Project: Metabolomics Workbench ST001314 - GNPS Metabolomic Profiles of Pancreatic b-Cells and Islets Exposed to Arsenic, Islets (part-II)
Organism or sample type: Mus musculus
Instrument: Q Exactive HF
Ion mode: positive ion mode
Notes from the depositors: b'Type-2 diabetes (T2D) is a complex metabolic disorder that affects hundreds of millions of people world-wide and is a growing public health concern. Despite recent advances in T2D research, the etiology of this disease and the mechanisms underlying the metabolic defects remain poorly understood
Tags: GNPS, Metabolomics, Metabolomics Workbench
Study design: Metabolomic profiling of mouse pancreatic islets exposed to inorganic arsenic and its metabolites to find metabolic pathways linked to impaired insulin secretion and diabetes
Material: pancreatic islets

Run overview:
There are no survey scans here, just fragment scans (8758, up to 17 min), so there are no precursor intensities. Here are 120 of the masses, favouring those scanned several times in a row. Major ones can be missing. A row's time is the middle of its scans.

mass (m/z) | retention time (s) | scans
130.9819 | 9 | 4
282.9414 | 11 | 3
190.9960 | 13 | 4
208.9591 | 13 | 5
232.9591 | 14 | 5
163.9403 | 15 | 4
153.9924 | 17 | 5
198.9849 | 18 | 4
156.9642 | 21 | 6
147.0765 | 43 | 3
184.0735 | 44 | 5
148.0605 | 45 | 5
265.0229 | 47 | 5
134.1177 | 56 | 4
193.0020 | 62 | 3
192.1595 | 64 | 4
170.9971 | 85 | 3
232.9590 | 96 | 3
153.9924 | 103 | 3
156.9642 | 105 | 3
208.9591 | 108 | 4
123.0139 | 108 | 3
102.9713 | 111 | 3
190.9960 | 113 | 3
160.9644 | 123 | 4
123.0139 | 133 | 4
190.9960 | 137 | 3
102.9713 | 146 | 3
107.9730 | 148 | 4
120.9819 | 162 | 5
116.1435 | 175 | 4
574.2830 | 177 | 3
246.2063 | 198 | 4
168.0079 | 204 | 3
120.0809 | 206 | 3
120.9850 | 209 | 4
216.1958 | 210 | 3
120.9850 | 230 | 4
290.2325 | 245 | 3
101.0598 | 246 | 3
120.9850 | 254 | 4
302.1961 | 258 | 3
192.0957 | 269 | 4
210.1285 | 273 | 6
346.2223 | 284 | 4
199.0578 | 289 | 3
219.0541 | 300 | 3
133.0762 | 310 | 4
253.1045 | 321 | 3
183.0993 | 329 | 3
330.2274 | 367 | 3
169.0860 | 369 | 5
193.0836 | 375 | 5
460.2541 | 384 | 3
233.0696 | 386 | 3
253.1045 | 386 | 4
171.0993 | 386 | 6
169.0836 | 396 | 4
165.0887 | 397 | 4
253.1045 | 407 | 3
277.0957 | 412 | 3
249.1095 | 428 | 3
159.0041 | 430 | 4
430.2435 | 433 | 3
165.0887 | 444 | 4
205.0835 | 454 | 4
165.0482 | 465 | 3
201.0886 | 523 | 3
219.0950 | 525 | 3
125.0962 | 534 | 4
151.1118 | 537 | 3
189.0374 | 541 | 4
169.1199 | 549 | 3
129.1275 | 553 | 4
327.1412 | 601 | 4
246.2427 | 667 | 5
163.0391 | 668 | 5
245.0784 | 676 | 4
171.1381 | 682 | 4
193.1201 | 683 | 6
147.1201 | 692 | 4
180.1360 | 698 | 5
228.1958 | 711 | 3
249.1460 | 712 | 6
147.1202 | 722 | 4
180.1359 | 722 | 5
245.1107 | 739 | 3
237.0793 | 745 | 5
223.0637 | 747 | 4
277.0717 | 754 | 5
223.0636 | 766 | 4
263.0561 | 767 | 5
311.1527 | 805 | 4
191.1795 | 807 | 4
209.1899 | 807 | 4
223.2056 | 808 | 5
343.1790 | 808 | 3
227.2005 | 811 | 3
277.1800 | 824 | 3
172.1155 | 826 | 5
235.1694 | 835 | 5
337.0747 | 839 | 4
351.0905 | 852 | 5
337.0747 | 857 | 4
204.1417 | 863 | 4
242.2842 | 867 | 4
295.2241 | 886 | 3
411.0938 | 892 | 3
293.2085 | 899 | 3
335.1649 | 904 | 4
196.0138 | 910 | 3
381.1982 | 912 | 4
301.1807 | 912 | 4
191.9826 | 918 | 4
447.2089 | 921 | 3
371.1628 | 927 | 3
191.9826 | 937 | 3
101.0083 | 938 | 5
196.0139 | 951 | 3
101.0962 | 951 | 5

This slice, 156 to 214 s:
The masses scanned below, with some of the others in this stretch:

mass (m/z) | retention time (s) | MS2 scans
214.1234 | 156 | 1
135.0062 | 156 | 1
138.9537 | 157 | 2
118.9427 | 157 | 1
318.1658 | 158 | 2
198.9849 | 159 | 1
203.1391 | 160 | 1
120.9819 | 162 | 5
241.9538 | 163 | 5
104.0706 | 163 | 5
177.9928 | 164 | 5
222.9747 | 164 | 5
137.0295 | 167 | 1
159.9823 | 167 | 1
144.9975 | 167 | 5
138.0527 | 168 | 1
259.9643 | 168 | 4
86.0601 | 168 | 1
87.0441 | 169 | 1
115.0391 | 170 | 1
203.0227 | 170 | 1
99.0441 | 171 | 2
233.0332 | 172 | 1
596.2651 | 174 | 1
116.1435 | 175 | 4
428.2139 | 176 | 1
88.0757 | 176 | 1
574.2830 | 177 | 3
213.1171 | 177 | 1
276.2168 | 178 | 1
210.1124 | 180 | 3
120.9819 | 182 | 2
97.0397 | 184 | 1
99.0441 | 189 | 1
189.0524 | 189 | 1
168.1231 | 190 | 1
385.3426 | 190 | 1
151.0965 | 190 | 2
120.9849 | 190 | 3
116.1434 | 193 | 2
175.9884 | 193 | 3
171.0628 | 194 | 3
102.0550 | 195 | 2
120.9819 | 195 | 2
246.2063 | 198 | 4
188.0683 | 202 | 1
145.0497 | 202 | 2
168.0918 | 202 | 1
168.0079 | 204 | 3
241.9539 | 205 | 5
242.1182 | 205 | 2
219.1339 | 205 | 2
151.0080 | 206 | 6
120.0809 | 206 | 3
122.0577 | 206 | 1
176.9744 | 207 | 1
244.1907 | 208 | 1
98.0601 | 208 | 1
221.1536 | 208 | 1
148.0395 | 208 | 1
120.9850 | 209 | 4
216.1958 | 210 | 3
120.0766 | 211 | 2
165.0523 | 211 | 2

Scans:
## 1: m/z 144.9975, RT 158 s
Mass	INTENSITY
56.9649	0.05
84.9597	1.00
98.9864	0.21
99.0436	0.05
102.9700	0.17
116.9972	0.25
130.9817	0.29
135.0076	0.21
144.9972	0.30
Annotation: Likely inorganic or metal-containing ion.

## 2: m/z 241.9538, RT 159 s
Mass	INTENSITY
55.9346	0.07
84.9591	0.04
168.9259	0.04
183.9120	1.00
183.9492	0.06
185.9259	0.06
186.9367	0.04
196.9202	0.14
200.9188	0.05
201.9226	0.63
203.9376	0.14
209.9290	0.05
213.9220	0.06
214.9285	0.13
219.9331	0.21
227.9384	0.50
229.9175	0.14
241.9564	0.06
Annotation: Likely inorganic or metal-containing ion.

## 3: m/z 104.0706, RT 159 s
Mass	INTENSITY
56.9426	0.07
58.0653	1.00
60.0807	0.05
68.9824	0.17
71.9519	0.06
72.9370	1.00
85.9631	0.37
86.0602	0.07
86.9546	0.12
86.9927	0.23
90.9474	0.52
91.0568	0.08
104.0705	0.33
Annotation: [M+H]+ of C4H9NO2; best candidate, uncertain: 2-aminobutyric acid, CCC(N)C(=O)O. Much of the strong signal is not assigned to this ion.

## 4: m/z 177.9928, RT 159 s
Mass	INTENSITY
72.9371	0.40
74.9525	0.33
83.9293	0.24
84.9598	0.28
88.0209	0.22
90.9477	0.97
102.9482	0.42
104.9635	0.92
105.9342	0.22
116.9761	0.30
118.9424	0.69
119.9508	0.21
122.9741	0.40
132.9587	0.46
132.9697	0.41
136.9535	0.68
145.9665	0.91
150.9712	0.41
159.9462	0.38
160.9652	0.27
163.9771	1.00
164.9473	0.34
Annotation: Likely inorganic or metal-containing ion.

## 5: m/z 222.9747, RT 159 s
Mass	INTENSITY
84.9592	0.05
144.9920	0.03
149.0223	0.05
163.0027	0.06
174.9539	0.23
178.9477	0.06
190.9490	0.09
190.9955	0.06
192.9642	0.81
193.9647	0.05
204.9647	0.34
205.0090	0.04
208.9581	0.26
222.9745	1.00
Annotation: Likely inorganic or metal-containing ion.

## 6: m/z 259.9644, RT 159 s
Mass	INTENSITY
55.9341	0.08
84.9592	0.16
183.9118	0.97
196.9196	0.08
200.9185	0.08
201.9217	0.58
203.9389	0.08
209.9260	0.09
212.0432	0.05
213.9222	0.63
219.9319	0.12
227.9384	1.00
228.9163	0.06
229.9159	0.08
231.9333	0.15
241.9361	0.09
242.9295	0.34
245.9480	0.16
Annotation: Likely inorganic or metal-containing ion.

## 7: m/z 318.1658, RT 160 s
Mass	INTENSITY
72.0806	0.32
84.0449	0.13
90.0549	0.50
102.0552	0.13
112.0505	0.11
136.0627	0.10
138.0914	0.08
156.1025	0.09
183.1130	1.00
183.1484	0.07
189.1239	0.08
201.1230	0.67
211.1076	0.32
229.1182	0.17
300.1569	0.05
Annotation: [M+H]+ of C13H23N3O6; a weak lead is Glu-Val-Ala, CC(NC(=O)C(NC(=O)C(N)CCC(=O)O)C(C)C)C(=O)O or something close to it.
Peaks:
72.0806 C4H10N+
84.0449 C4H6NO+
90.0549 C3H8NO2+
102.0552 C4H8NO2+
112.0505 C4H6N3O+
136.0627 C7H8N2O+•
138.0914 C8H12NO+
156.1025 C8H14NO2+
183.1130 C9H15N2O2+
183.1484 C10H19N2O+
189.1239 C8H17N2O3+
201.1230 C9H17N2O3+
211.1076 C10H15N2O3+
229.1182 C10H17N2O4+
Candidates for C13H23N3O6 [M+H]+, with the chance of each:
Glu-Val-Ala, CC(NC(=O)C(NC(=O)C(N)CCC(=O)O)C(C)C)C(=O)O 0.24
none of these 0.76

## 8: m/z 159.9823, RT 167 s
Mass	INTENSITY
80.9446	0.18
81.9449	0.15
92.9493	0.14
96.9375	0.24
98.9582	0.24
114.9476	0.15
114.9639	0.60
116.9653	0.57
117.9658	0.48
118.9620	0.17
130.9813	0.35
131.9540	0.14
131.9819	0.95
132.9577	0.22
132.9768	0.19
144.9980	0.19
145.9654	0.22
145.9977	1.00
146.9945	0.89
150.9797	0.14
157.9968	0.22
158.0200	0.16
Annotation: Likely inorganic or metal-containing ion.

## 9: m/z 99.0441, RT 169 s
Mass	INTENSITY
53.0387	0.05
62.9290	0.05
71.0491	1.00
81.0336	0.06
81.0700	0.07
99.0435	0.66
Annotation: The ion is C5H7O2+.
Peaks:
53.0387 C4H5+
71.0491 C4H7O+
81.0336 C5H5O+
99.0435 C5H7O2+ precursor

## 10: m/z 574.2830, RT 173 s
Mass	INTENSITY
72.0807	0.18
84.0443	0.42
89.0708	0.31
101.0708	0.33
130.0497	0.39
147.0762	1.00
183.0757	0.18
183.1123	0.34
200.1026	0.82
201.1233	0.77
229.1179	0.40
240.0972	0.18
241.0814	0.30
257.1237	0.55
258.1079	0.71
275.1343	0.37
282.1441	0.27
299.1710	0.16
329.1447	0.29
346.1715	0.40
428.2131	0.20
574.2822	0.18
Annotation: C23H40N7O10+; most likely C23H39N7O10 as [M+H]+. No structure assigned.
Peaks:
72.0807 C4H10N+
84.0443 C4H6NO+
89.0708 C3H9N2O+
101.0708 C4H9N2O+
130.0497 C5H8NO3+
147.0762 C5H11N2O3+
183.0757 C8H11N2O3+
183.1123 C9H15N2O2+
200.1026 C8H14N3O3+
201.1233 C9H17N2O3+
229.1179 C10H17N2O4+
240.0972 C10H14N3O4+
241.0814 C10H13N2O5+
258.1079 C10H16N3O5+
275.1343 C10H19N4O5+
282.1441 C13H20N3O4+
299.1710 C13H23N4O4+
428.2131 C18H30N5O7+
574.2822 C23H40N7O10+ precursor
Candidates for C23H39N7O10 [M+H]+, with the chance of each:
CC(NC(=O)C(NC(=O)C(N)CCC(=O)O)C(C)C)C(=O)NC(CCC(N)=O)C(=O)NC(CCC(N)=O)C(=O)O (in silico) 0.18
none of these 0.82

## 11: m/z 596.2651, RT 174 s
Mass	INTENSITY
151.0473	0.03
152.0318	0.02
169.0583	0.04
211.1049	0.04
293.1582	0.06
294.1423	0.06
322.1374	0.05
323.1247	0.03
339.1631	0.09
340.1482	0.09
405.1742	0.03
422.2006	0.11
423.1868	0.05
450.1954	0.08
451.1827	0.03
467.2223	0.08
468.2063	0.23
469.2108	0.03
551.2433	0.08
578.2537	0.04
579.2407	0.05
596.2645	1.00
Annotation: Comes out with scan 10, and the two masses fit one molecule, C23H39N7O10, as [M+H]+ there and [M+Na]+ here. The ion is then C23H39N7NaO10+.
Peaks:
151.0473 C5H8N2NaO2+
169.0583 C5H10N2NaO3+
211.1049 C8H16N2NaO3+
293.1582 C12H22N4NaO3+
294.1423 C12H21N3NaO4+
322.1374 C13H21N3NaO5+
423.1868 C19H27N4O7+
451.1827 C20H27N4O8+
467.2223 C18H32N6NaO7+
468.2063 C18H31N5NaO8+
551.2433 C22H36N6NaO9+
578.2537 C23H37N7NaO9+
596.2645 C23H39N7NaO10+ precursor

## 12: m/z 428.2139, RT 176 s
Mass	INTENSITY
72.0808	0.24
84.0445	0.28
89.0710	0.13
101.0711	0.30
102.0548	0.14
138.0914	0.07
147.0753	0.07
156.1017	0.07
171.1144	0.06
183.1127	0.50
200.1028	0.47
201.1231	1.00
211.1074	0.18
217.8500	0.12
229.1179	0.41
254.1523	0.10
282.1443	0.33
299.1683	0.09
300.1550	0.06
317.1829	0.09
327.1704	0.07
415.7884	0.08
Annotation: The ion is C18H30N5O7+.
Peaks:
72.0808 C4H10N+
84.0445 C4H6NO+
89.0710 C3H9N2O+
101.0711 C4H9N2O+
102.0548 C4H8NO2+
138.0914 C8H12NO+
156.1017 C8H14NO2+
183.1127 C9H15N2O2+
200.1028 C8H14N3O3+
201.1231 C9H17N2O3+
211.1074 C10H15N2O3+
229.1179 C10H17N2O4+
254.1523 C15H18N4+•
282.1443 C13H20N3O4+
300.1550 C13H22N3O5+

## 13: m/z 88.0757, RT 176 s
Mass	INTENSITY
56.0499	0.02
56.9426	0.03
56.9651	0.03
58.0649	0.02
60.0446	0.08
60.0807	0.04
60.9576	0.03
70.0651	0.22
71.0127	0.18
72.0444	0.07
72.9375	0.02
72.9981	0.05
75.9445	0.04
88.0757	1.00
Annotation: C4H10NO+; most likely C4H9NO as [M+H]+. No structure assigned.
Peaks:
56.0499 C3H6N+
58.0649 C3H8N+
60.0446 C2H6NO+
60.0807 C3H10N+
70.0651 C4H8N+
72.0444 C3H6NO+
88.0757 C4H10NO+ precursor
Candidates for C4H9NO [M+H]+, with the chance of each:
Dimethylacetamide, CC(=O)N(C)C 0.31
Isobutyramide, CC(C)C(N)=O 0.06
none of these 0.63

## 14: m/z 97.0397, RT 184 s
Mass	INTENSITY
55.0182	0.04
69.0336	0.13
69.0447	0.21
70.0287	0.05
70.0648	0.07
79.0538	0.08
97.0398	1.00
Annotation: C4H5N2O+; most likely C4H4N2O as [M+H]+. No structure assigned.
Peaks:
55.0182 C3H3O+
69.0447 C3H5N2+
70.0287 C3H4NO+
97.0398 C4H5N2O+ precursor
Candidates for C4H4N2O [M+H]+, with the chance of each:
1H-imidazole-5-carbaldehyde, O=Cc1cnc[nH]1 0.28
none of these 0.72

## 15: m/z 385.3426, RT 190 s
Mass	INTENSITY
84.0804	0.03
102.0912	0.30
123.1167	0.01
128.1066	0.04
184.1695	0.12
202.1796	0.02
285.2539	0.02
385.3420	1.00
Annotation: C22H45N2O3+; most likely C22H44N2O3 as [M+H]+. No structure assigned.
Peaks:
84.0804 C5H10N+
102.0912 C5H12NO+
123.1167 C9H15+
128.1066 C7H14NO+
184.1695 C11H22NO+
202.1796 C11H24NO2+
285.2539 C16H33N2O2+
385.3420 C22H45N2O3+ precursor

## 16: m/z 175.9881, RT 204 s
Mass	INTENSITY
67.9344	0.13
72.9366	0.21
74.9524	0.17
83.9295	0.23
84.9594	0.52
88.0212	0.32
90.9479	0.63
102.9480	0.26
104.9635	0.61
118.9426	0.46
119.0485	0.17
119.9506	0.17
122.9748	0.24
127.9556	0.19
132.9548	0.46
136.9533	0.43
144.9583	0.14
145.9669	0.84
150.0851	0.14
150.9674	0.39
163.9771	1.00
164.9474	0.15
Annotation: Likely inorganic or metal-containing ion.

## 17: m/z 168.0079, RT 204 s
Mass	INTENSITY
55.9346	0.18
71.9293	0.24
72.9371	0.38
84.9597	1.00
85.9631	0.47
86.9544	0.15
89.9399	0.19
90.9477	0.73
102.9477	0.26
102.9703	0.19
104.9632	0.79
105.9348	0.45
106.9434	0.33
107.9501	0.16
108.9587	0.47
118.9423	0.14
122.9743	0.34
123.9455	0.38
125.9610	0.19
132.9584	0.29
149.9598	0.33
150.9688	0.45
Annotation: Likely inorganic or metal-containing ion.

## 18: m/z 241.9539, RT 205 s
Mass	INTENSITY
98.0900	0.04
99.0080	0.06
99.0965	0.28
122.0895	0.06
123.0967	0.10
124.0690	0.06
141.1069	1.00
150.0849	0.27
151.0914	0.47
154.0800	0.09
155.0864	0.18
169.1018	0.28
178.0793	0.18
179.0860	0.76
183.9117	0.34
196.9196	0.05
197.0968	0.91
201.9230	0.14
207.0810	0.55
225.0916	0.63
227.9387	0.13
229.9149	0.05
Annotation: Likely inorganic or metal-containing ion. This scan alone may not settle the call.

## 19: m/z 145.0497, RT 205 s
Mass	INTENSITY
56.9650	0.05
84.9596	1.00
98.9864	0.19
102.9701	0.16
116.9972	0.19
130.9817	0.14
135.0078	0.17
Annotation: Tentative composition C6H9O4+. Much of the strong signal is not assigned to this ion.

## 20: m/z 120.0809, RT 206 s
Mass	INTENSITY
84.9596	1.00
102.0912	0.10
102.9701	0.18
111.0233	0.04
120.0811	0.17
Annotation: The ion is C8H10N+. Much of the strong signal is not assigned to this ion.

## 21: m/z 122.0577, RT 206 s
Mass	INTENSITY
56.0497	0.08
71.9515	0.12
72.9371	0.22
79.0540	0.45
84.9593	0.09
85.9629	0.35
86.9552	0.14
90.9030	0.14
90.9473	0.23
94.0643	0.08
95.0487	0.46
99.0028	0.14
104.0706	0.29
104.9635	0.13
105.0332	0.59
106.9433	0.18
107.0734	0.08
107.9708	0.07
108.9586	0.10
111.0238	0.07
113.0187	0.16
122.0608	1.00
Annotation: The ion is C5H9NNaO+. Another ion of the same compound would help confirm this.

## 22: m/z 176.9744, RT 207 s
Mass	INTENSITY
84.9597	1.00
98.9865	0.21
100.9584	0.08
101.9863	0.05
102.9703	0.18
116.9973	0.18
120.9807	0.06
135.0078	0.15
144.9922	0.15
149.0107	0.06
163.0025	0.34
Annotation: Likely inorganic or metal-containing ion.

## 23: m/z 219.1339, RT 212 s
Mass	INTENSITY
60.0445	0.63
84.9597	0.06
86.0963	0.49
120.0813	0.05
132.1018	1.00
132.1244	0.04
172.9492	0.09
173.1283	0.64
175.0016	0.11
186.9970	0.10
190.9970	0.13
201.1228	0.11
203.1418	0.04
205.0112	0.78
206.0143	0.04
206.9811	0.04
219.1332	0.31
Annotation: [M+H]+ of C9H18N2O4; a weak lead is Serylleucine, CC(C)CC(NC(=O)C(N)CO)C(=O)O or something close to it. Likely class: Carboxylic acids and derivatives.
Peaks:
60.0445 C2H6NO+
86.0963 C5H12N+
120.0813 C8H10N+
132.1018 C6H14NO2+
173.1283 C8H17N2O2+
201.1228 C9H17N2O3+
219.1332 C9H19N2O4+ precursor
Candidates for C9H18N2O4 [M+H]+, with the chance of each:
Serylleucine, CC(C)CC(NC(=O)C(N)CO)C(=O)O 0.20
none of these 0.80

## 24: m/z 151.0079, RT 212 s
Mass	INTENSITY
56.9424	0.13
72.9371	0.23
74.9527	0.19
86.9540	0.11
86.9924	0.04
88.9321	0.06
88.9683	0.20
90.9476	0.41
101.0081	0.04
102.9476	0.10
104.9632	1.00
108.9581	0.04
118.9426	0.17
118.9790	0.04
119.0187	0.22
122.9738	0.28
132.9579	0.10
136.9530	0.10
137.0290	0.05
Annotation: Likely inorganic or metal-containing ion.

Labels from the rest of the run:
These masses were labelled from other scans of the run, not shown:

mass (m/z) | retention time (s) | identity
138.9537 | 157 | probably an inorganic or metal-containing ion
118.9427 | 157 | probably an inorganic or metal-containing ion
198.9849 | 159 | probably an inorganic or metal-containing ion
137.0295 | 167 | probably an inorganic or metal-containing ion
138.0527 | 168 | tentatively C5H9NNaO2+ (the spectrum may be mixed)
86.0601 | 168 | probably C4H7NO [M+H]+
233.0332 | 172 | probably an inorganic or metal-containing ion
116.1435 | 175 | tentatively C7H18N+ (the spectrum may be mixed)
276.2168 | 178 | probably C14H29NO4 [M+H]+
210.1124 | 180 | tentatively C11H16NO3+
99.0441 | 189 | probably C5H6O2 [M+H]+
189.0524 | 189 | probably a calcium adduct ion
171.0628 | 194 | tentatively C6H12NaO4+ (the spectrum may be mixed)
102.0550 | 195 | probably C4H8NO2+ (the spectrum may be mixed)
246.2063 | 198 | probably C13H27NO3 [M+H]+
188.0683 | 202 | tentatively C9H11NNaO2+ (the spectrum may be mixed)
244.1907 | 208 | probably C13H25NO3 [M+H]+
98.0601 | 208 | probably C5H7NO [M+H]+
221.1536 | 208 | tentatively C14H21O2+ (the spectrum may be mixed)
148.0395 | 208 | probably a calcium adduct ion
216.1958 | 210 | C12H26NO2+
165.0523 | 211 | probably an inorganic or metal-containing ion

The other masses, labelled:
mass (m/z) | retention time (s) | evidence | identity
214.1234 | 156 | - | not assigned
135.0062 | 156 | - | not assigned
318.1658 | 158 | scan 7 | tentatively Glu-Val-Ala or an isomer, C13H23N3O6 [M+H]+
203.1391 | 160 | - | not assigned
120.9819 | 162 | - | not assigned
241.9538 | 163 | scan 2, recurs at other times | probably an inorganic or metal-containing ion (perhaps background, or a peak's tail)
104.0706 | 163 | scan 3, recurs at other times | tentatively 2-aminobutyric acid, C4H9NO2 [M+H]+ (the spectrum may be mixed) (perhaps background, or a peak's tail)
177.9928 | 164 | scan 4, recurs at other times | probably an inorganic or metal-containing ion (perhaps background, or a peak's tail)
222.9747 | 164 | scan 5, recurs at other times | probably an inorganic or metal-containing ion (perhaps background, or a peak's tail)
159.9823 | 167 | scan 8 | probably an inorganic or metal-containing ion
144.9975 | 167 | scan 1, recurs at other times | probably an inorganic or metal-containing ion (perhaps background, or a peak's tail)
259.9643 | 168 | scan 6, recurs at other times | probably an inorganic or metal-containing ion (perhaps background, or a peak's tail)
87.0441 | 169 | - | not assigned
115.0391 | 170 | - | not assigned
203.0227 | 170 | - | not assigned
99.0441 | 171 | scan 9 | C5H7O2+
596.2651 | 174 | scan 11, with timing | probably [M+Na]+ of the molecule that gives 574.2830 (C23H39N7O10)
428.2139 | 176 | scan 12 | C18H30N5O7+
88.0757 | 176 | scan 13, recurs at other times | probably C4H9NO [M+H]+ (perhaps background, or a peak's tail)
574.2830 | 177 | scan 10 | probably C23H39N7O10 [M+H]+
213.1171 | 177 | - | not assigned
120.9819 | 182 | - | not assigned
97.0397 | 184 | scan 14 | probably C4H4N2O [M+H]+
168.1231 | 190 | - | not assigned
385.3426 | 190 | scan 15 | probably C22H44N2O3 [M+H]+
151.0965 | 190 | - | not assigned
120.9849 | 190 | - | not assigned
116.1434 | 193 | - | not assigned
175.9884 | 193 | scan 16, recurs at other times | probably an inorganic or metal-containing ion (perhaps background, or a peak's tail)
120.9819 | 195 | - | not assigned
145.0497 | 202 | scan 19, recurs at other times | tentatively C6H9O4+ (the spectrum may be mixed) (perhaps background, or a peak's tail)
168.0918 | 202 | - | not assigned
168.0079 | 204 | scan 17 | probably an inorganic or metal-containing ion
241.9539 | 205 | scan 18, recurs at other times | probably an inorganic or metal-containing ion (perhaps background, or a peak's tail)
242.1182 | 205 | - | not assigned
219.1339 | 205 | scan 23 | tentatively Serylleucine or an isomer, C9H18N2O4 [M+H]+
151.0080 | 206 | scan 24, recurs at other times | probably an inorganic or metal-containing ion (perhaps background, or a peak's tail)
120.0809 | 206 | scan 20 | probably C8H10N+ (the spectrum may be mixed)
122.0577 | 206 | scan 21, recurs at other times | probably C5H9NNaO+ (perhaps background, or a peak's tail)
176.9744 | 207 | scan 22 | probably an inorganic or metal-containing ion
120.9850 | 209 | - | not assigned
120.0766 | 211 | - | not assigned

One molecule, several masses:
- At 177 s, 2 masses probably come from one molecule, C23H39N7O10: 574.2830 [M+H]+ and 596.2651 [M+Na]+.